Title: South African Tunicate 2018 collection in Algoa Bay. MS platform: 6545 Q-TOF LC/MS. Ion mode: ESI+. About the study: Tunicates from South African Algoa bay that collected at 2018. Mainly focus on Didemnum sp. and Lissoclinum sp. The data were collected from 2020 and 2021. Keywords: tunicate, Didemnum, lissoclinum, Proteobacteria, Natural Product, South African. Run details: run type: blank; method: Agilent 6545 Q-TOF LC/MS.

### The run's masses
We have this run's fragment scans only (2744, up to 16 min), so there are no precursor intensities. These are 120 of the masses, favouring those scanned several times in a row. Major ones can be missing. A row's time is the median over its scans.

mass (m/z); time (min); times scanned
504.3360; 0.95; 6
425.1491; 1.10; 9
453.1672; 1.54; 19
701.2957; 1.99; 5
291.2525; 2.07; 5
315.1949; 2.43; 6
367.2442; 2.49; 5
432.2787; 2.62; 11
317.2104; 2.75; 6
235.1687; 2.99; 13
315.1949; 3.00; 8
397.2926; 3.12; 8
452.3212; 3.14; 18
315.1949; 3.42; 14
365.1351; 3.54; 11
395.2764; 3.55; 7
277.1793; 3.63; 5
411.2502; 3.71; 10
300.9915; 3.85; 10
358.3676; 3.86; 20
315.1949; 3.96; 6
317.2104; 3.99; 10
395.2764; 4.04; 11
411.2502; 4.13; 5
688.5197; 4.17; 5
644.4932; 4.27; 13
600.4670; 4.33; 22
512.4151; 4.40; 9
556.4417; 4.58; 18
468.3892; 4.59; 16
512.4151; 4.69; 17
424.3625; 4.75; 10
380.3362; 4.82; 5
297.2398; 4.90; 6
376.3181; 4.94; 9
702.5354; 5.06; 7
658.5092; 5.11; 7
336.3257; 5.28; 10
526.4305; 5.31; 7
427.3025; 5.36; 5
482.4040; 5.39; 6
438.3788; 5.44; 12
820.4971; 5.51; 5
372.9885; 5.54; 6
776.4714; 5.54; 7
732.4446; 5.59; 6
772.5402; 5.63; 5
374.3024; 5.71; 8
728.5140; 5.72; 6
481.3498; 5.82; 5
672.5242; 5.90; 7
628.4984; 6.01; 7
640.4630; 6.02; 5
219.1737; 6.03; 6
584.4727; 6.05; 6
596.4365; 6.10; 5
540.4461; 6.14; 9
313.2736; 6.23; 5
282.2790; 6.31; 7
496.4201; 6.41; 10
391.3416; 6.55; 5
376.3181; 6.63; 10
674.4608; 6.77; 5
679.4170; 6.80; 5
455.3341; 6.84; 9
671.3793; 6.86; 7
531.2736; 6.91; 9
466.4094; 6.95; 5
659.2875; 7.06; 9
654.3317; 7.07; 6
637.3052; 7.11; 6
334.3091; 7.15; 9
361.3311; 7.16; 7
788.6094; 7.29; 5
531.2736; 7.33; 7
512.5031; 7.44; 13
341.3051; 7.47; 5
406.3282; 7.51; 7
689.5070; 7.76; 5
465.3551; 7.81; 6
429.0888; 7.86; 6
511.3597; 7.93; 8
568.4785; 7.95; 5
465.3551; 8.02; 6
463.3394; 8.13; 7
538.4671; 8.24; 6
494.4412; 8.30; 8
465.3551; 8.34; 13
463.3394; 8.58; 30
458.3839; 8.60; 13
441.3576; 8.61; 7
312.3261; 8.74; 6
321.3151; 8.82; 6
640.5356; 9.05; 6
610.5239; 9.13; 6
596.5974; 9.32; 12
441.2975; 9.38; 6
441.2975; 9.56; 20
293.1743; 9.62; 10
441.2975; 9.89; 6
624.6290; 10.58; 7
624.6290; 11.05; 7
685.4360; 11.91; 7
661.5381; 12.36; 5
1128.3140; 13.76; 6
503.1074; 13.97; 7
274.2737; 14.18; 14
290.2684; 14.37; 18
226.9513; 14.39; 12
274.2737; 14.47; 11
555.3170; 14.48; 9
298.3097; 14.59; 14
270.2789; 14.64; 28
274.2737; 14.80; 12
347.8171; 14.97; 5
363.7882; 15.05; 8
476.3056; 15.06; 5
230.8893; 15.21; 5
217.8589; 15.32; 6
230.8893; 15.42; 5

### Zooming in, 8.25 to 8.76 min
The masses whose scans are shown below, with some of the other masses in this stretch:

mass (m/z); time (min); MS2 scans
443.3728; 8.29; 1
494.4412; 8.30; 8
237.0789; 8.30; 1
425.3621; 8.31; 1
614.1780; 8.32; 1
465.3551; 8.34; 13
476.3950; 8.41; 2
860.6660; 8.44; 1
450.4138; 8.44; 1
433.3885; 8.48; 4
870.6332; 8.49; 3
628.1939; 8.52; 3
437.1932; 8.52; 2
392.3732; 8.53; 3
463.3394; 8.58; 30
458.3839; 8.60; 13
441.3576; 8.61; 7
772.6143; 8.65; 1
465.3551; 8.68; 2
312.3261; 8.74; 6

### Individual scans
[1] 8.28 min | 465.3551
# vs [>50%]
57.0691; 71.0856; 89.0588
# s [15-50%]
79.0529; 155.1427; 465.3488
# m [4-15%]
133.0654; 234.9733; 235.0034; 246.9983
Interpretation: Likely formula C26H50O5 ([M+Na]+, ion C26H50NaO5+). Class: Fatty Acyls. Another ion of the same compound would help confirm this.
Annotated peaks:
  155.1427: C10H19O+
  133.0654: C9H9O+
  71.0856: C5H11+
  57.0691: C4H9+

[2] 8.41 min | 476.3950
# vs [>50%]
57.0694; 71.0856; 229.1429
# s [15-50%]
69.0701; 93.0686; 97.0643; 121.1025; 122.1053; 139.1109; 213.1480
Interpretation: [M+NH4]+ of C26H50O6; a weak lead is bis(2-hexoxyethyl) decanedioate, CCCCCCOCCOC(=O)CCCCCCCCC(=O)OCCOCCCCCC or something close to it.
Annotated peaks:
  229.1429: C12H21O4+
  213.1480: C12H21O3+
  139.1109: C9H15O+
  97.0643: C6H9O+
  71.0856: C5H11+
  69.0701: C5H9+
  57.0694: C4H9+

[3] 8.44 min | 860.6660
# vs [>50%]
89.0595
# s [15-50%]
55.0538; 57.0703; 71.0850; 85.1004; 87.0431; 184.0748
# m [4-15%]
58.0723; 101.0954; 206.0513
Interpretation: [M+NH4]+ of C44H90O14; a weak lead is CCCCCCCCCCCCCCCCCCOCCOCCOCCOCCOCCOCCOCCOCCOCCOCCOCCOCCOCCO or something close to it.
Annotated peaks:
  184.0748: C12H10NO+
  101.0954: C6H13O+
  89.0595: C4H9O2+
  87.0431: C4H7O2+
  85.1004: C6H13+
  71.0850: C5H11+
  57.0703: C4H9+
  55.0538: C4H7+

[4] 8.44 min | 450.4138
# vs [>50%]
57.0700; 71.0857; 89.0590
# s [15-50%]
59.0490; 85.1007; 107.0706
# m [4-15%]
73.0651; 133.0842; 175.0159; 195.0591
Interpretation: [M+NH4]+ of C25H52O5; a weak lead is 2-[2-[2-(2-heptadecoxyethoxy)ethoxy]ethoxy]ethanol, CCCCCCCCCCCCCCCCCOCCOCCOCCOCCO or something close to it.
Annotated peaks:
  107.0706: C4H11O3+
  85.1007: C6H13+
  73.0651: C4H9O+
  71.0857: C5H11+
  59.0490: C3H7O+
  57.0700: C4H9+

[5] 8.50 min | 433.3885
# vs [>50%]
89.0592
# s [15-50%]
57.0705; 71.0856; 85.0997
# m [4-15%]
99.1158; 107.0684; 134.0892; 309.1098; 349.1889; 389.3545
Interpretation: Comes out with scan 4, and together they fit one molecule, C25H52O5, as [M+NH4]+ there and [M+H]+ here. The ion is then C25H53O5+.
Annotated peaks:
  71.0856: C5H11+
  57.0705: C4H9+
Chance of each structure for C25H52O5 [M+H]+:
  2-[2-[2-(2-heptadecoxyethoxy)ethoxy]ethoxy]ethanol, CCCCCCCCCCCCCCCCCOCCOCCOCCOCCO, p=38%
  none of these, p=62%

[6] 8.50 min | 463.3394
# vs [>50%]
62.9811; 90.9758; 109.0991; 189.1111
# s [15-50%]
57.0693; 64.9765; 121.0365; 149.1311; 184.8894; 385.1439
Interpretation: Ion formula C26H48NaO5+; adduct and structure open. Another ion of the same compound would help confirm this. Much of the strong signal is not assigned to this ion.

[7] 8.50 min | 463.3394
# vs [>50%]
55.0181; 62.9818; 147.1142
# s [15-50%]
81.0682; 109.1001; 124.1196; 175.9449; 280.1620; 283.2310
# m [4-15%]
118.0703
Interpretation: Ion formula C26H48NaO5+; adduct and structure open. Another ion of the same compound would help confirm this.

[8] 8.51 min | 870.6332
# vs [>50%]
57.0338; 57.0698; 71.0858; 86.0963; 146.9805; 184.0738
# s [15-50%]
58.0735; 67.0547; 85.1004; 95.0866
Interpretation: Low-mass fragments fit 86.0963 C5H12N+, 85.1004 C6H13+, 71.0858 C5H11+, 67.0547 C5H7+, 57.0698 C4H9+, 57.0338 C3H5O+.

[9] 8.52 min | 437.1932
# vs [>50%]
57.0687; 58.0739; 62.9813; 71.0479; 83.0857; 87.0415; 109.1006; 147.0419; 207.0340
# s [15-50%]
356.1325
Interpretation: Best ion formula, uncertain: C24H30NaO6+.

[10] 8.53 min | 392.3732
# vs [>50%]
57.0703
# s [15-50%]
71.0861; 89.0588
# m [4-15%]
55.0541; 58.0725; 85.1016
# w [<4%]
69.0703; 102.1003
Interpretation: Likely formula C22H46O4 ([M+NH4]+, ion C22H50NO4+). Class: Organooxygen compounds.
Annotated peaks:
  85.1016: C6H13+
  71.0861: C5H11+
  57.0703: C4H9+
  55.0541: C4H7+
Chance of each structure for C22H46O4 [M+NH4]+:
  CCCCCCCCCCCCCOCC(C)OCC(C)OCC(C)O (in silico), p=10%
  none of these, p=90%

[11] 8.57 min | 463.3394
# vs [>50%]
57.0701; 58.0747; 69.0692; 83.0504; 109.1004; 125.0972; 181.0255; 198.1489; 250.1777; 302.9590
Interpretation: Ion formula C26H48NaO5+; adduct and structure open. Another ion of the same compound would help confirm this.

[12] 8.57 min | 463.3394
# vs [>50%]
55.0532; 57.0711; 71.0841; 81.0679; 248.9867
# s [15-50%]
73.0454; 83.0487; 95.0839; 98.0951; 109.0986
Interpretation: Ion formula C26H48NaO5+; adduct and structure open. Another ion of the same compound would help confirm this.

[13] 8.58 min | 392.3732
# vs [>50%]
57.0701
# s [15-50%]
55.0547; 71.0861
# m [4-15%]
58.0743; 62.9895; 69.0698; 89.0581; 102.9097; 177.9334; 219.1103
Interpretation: Likely formula C22H46O4 ([M+NH4]+, ion C22H50NO4+). This scan alone may not settle the call.
Annotated peaks:
  71.0861: C5H11+
  69.0698: C5H9+
  57.0701: C4H9+
  55.0547: C4H7+
Chance of each structure for C22H46O4 [M+NH4]+:
  2-[2-(2-hexadecoxyethoxy)ethoxy]ethanol, CCCCCCCCCCCCCCCCOCCOCCOCCO, p=33%
  2-[2-(2-hexadecan-6-yloxyethoxy)ethoxy]ethanol, CCCCCCCCCCC(CCCCC)OCCOCCOCCO, p=3%
  none of these, p=64%

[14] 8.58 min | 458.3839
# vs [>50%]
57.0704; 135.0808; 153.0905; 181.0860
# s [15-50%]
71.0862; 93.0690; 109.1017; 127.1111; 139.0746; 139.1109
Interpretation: Likely formula C26H48O5 ([M+NH4]+, ion C26H52NO5+).
Annotated peaks:
  181.0860: C10H13O3+
  153.0905: C9H13O2+
  139.1109: C9H15O+
  139.0746: C8H11O2+
  135.0808: C9H11O+
  127.1111: C8H15O+
  109.1017: C8H13+
  93.0690: C7H9+
  71.0862: C5H11+
  57.0704: C4H9+

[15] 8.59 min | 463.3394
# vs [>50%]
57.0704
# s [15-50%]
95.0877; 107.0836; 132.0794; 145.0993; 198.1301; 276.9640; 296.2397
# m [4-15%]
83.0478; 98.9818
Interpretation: Elutes with scan 14, and the two masses fit one molecule, C26H48O5, as [M+NH4]+ there and [M+Na]+ here. The ion is then C26H48NaO5+.

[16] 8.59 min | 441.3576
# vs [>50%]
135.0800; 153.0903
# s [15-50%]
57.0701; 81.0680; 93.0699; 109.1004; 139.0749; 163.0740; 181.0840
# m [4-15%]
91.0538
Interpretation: Elutes with scan 14, and the two masses fit one molecule, C26H48O5, as [M+NH4]+ there and [M+H]+ here. So this ion is probably C26H49O5+.
Annotated peaks:
  153.0903: C9H13O2+
  139.0749: C8H11O2+
  135.0800: C9H11O+
  109.1004: C8H13+
  93.0699: C7H9+
  91.0538: C7H7+
  57.0701: C4H9+

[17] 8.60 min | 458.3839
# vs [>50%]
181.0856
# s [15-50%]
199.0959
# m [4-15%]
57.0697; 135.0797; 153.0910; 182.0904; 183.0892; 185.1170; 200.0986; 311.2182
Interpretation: Likely formula C26H48O5 ([M+NH4]+, ion C26H52NO5+). Class: Fatty Acyls.
Annotated peaks:
  199.0959: C10H15O4+
  185.1170: C10H17O3+
  181.0856: C10H13O3+
  153.0910: C9H13O2+
  135.0797: C9H11O+
  57.0697: C4H9+

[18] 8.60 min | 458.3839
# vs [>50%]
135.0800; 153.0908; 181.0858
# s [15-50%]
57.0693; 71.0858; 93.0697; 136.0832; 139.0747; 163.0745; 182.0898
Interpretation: Likely formula C26H48O5 ([M+NH4]+, ion C26H52NO5+).
Annotated peaks:
  181.0858: C10H13O3+
  163.0745: C10H11O2+
  153.0908: C9H13O2+
  139.0747: C8H11O2+
  135.0800: C9H11O+
  93.0697: C7H9+
  71.0858: C5H11+
  57.0693: C4H9+

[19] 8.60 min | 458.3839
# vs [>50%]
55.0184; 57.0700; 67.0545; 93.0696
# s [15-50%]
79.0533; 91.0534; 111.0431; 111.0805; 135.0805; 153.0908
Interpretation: Best ion formula, uncertain: C26H52NO5+. This scan alone may not settle the call.
Annotated peaks:
  153.0908: C9H13O2+
  135.0805: C9H11O+
  111.0805: C7H11O+
  111.0431: C6H7O2+
  93.0696: C7H9+
  91.0534: C7H7+
  79.0533: C6H7+
  67.0545: C5H7+
  57.0700: C4H9+
  55.0184: C3H3O+

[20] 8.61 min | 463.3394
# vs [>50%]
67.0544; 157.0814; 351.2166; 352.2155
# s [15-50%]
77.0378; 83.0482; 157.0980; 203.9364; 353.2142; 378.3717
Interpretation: Comes out with scan 14, and together they fit one molecule, C26H48O5, as [M+NH4]+ there and [M+Na]+ here. That would make the ion C26H48NaO5+.

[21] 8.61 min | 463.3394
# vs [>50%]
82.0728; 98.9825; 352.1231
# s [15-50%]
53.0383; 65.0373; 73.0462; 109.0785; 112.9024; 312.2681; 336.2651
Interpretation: Elutes with scan 14, and together they fit one molecule, C26H48O5, as [M+NH4]+ there and [M+Na]+ here. So this ion is probably C26H48NaO5+.

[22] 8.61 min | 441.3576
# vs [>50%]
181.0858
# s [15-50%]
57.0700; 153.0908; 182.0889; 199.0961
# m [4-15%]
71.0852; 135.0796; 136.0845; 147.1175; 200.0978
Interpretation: Elutes with scan 14, and together they fit one molecule, C26H48O5, as [M+NH4]+ there and [M+H]+ here. The ion is then C26H49O5+.
Annotated peaks:
  199.0961: C10H15O4+
  181.0858: C10H13O3+
  153.0908: C9H13O2+
  147.1175: C11H15+
  135.0796: C9H11O+
  71.0852: C5H11+
  57.0700: C4H9+

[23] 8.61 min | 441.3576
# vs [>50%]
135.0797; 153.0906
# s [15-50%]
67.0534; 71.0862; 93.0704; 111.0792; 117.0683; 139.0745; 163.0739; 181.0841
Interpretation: Appears at about the same time as scan 14, and together they fit one molecule, C26H48O5, as [M+NH4]+ there and [M+H]+ here. So this ion is probably C26H49O5+.
Annotated peaks:
  153.0906: C9H13O2+
  139.0745: C8H11O2+
  135.0797: C9H11O+
  93.0704: C7H9+
  71.0862: C5H11+
  67.0534: C5H7+

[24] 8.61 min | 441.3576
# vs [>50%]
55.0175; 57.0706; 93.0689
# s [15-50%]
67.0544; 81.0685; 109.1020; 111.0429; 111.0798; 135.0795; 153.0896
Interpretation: Comes out with scan 14, and the two masses fit one molecule, C26H48O5, as [M+NH4]+ there and [M+H]+ here. The ion is then C26H49O5+.
Annotated peaks:
  135.0795: C9H11O+
  111.0798: C7H11O+
  109.1020: C8H13+
  93.0689: C7H9+
  67.0544: C5H7+
  57.0706: C4H9+
  55.0175: C3H3O+

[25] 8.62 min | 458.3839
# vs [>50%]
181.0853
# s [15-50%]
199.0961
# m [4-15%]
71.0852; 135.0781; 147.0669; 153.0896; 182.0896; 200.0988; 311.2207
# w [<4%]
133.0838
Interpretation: Likely formula C26H48O5 ([M+NH4]+, ion C26H52NO5+). Class: Fatty Acyls.
Annotated peaks:
  199.0961: C10H15O4+
  181.0853: C10H13O3+
  71.0852: C5H11+

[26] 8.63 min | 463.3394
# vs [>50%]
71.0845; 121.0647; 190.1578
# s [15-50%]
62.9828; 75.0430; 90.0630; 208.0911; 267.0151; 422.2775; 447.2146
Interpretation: Comes out with scan 14, and together they fit one molecule, C26H48O5, as [M+NH4]+ there and [M+Na]+ here. So this ion is probably C26H48NaO5+.

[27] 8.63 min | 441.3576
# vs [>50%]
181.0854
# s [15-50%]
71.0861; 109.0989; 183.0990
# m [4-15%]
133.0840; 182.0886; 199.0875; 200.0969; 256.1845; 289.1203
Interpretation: Elutes with scan 14, and together they fit one molecule, C26H48O5, as [M+NH4]+ there and [M+H]+ here. So this ion is probably C26H49O5+.
Annotated peaks:
  181.0854: C10H13O3+
  71.0861: C5H11+

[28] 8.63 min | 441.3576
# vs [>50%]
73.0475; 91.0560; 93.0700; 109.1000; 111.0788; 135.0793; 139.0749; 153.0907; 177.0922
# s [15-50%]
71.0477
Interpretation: Comes out with scan 14, and together they fit one molecule, C26H48O5, as [M+NH4]+ there and [M+H]+ here. So this ion is probably C26H49O5+.

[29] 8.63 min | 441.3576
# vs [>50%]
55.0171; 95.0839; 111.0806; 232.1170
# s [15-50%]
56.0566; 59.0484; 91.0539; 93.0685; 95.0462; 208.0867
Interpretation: Comes out with scan 14, and together they fit one molecule, C26H48O5, as [M+NH4]+ there and [M+H]+ here. That would make the ion C26H49O5+.

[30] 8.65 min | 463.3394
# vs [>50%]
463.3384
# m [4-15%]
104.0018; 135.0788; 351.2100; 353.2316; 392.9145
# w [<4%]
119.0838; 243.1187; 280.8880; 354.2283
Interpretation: Elutes with scan 14, and the two masses fit one molecule, C26H48O5, as [M+NH4]+ there and [M+Na]+ here. That would make the ion C26H48NaO5+.

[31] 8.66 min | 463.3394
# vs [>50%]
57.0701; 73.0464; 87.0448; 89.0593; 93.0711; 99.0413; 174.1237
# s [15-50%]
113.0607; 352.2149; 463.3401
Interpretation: Comes out with scan 14, and together they fit one molecule, C26H48O5, as [M+NH4]+ there and [M+Na]+ here. The ion is then C26H48NaO5+.

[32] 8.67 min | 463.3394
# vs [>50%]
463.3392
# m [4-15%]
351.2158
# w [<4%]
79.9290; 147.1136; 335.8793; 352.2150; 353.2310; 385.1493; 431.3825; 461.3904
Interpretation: Elutes with scan 14, and the two masses fit one molecule, C26H48O5, as [M+NH4]+ there and [M+Na]+ here. That would make the ion C26H48NaO5+.

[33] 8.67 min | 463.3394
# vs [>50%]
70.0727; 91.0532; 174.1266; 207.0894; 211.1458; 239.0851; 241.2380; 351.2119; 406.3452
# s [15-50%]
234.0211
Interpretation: Elutes with scan 14, and together they fit one molecule, C26H48O5, as [M+NH4]+ there and [M+Na]+ here. So this ion is probably C26H48NaO5+.

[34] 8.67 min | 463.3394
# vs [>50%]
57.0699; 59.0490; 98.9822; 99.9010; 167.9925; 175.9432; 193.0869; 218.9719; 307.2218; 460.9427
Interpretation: Elutes with scan 14, and together they fit one molecule, C26H48O5, as [M+NH4]+ there and [M+Na]+ here. The ion is then C26H48NaO5+.

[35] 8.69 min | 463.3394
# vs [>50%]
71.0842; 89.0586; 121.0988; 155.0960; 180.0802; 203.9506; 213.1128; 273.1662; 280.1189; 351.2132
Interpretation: Elutes with scan 14, and together they fit one molecule, C26H48O5, as [M+NH4]+ there and [M+Na]+ here. That would make the ion C26H48NaO5+.

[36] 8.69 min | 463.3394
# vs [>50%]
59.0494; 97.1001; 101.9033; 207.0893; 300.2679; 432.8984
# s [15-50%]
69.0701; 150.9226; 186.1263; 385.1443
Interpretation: Elutes with scan 14, and together they fit one molecule, C26H48O5, as [M+NH4]+ there and [M+Na]+ here. The ion is then C26H48NaO5+.

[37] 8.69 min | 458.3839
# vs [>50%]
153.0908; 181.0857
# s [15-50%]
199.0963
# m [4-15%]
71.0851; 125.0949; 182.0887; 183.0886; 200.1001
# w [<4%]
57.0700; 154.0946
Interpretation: Likely formula C26H48O5 ([M+NH4]+, ion C26H52NO5+). Class: Fatty Acyls.
Annotated peaks:
  199.0963: C10H15O4+
  181.0857: C10H13O3+
  153.0908: C9H13O2+
  71.0851: C5H11+

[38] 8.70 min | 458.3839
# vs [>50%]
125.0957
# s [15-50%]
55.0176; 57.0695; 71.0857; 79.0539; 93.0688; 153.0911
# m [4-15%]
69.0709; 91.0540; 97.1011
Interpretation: Best ion formula, uncertain: C26H52NO5+.
Annotated peaks:
  153.0911: C9H13O2+
  125.0957: C8H13O+
  97.1011: C7H13+
  91.0540: C7H7+
  79.0539: C6H7+
  71.0857: C5H11+
  57.0695: C4H9+
  55.0176: C3H3O+

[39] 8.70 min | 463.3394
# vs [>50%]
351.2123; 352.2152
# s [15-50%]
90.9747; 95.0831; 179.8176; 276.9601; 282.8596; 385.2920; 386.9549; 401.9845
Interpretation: Appears at about the same time as scan 14, and the two masses fit one molecule, C26H48O5, as [M+NH4]+ there and [M+Na]+ here. That would make the ion C26H48NaO5+.

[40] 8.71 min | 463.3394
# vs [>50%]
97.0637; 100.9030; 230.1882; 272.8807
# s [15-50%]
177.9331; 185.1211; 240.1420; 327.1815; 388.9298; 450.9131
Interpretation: Elutes with scan 14, and the two masses fit one molecule, C26H48O5, as [M+NH4]+ there and [M+Na]+ here. That would make the ion C26H48NaO5+.

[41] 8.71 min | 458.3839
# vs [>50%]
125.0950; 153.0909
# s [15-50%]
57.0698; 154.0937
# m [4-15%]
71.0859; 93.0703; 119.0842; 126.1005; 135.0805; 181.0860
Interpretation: Best ion formula, uncertain: C26H52NO5+.
Annotated peaks:
  181.0860: C10H13O3+
  153.0909: C9H13O2+
  135.0805: C9H11O+
  93.0703: C7H9+
  71.0859: C5H11+
  57.0698: C4H9+

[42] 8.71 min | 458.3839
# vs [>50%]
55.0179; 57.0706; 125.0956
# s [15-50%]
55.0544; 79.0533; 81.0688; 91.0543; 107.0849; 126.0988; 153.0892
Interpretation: Best ion formula, uncertain: C26H52NO5+.
Annotated peaks:
  125.0956: C8H13O+
  107.0849: C8H11+
  91.0543: C7H7+
  79.0533: C6H7+
  57.0706: C4H9+
  55.0544: C4H7+
  55.0179: C3H3O+

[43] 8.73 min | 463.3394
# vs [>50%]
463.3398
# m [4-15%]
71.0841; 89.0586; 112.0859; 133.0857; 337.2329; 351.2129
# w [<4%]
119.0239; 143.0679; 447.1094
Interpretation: Comes out with scan 14, and together they fit one molecule, C26H48O5, as [M+NH4]+ there and [M+Na]+ here. That would make the ion C26H48NaO5+.
Annotated peaks:
  463.3398: precursor
  351.2129: C18H32NaO5+
  337.2329: C18H34NaO4+
  143.0679: C5H12NaO3+

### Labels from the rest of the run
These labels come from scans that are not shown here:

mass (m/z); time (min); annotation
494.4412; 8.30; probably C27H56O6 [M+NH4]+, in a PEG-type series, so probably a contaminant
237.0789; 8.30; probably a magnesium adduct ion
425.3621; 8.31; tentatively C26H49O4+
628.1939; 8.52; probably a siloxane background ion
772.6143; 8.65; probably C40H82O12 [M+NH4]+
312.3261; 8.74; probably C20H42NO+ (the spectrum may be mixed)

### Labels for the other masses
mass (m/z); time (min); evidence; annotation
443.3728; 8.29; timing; probably [M+H]+ of the molecule that gives 465.3551 (C26H50O5)
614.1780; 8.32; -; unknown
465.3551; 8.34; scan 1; probably C26H50O5 [M+Na]+
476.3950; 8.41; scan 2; tentatively bis(2-hexoxyethyl) decanedioate or an isomer, C26H50O6 [M+NH4]+
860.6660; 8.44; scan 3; tentatively CCCCCCCCCCCCCCCCCCOCCOCCOCCOCCOCCOCCOCCOCCOCCOCCOCCOCCOCCO or an isomer, C44H90O14 [M+NH4]+, usually a lab contaminant
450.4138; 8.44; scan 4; tentatively 2-[2-[2-(2-heptadecoxyethoxy)ethoxy]ethoxy]ethanol or an isomer, C25H52O5 [M+NH4]+, usually a lab contaminant
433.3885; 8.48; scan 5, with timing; probably [M+H]+ of the molecule that gives 450.4138 (C25H52O5), usually a lab contaminant
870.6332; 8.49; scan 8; unknown
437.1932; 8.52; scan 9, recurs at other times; tentatively C24H30NaO6+ (perhaps background, or a peak's tail)
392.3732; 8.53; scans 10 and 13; probably C22H46O4 [M+NH4]+
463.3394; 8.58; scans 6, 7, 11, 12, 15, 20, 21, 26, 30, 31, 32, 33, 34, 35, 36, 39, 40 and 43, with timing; probably [M+Na]+ of the molecule that gives 441.3576 (C26H48O5)
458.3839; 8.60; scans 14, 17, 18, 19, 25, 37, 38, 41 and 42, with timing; probably [M+NH4]+ of the molecule that gives 441.3576 (C26H48O5)
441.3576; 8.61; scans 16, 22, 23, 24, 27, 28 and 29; probably C26H48O5 [M+H]+
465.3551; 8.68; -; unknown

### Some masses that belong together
- At 8.34 min, 2 masses probably come from one molecule, C26H50O5: 465.3551 [M+Na]+ and 443.3728 [M+H]+.
- At 8.44 min, 2 masses probably come from one molecule, tentatively 2-[2-[2-(2-heptadecoxyethoxy)ethoxy]ethoxy]ethanol or an isomer (C25H52O5), usually a lab contaminant: 450.4138 [M+NH4]+ and 433.3885 [M+H]+.
- At 8.61 min, 3 masses probably come from one molecule, C26H48O5: 441.3576 [M+H]+, 463.3394 [M+Na]+ and 458.3839 [M+NH4]+.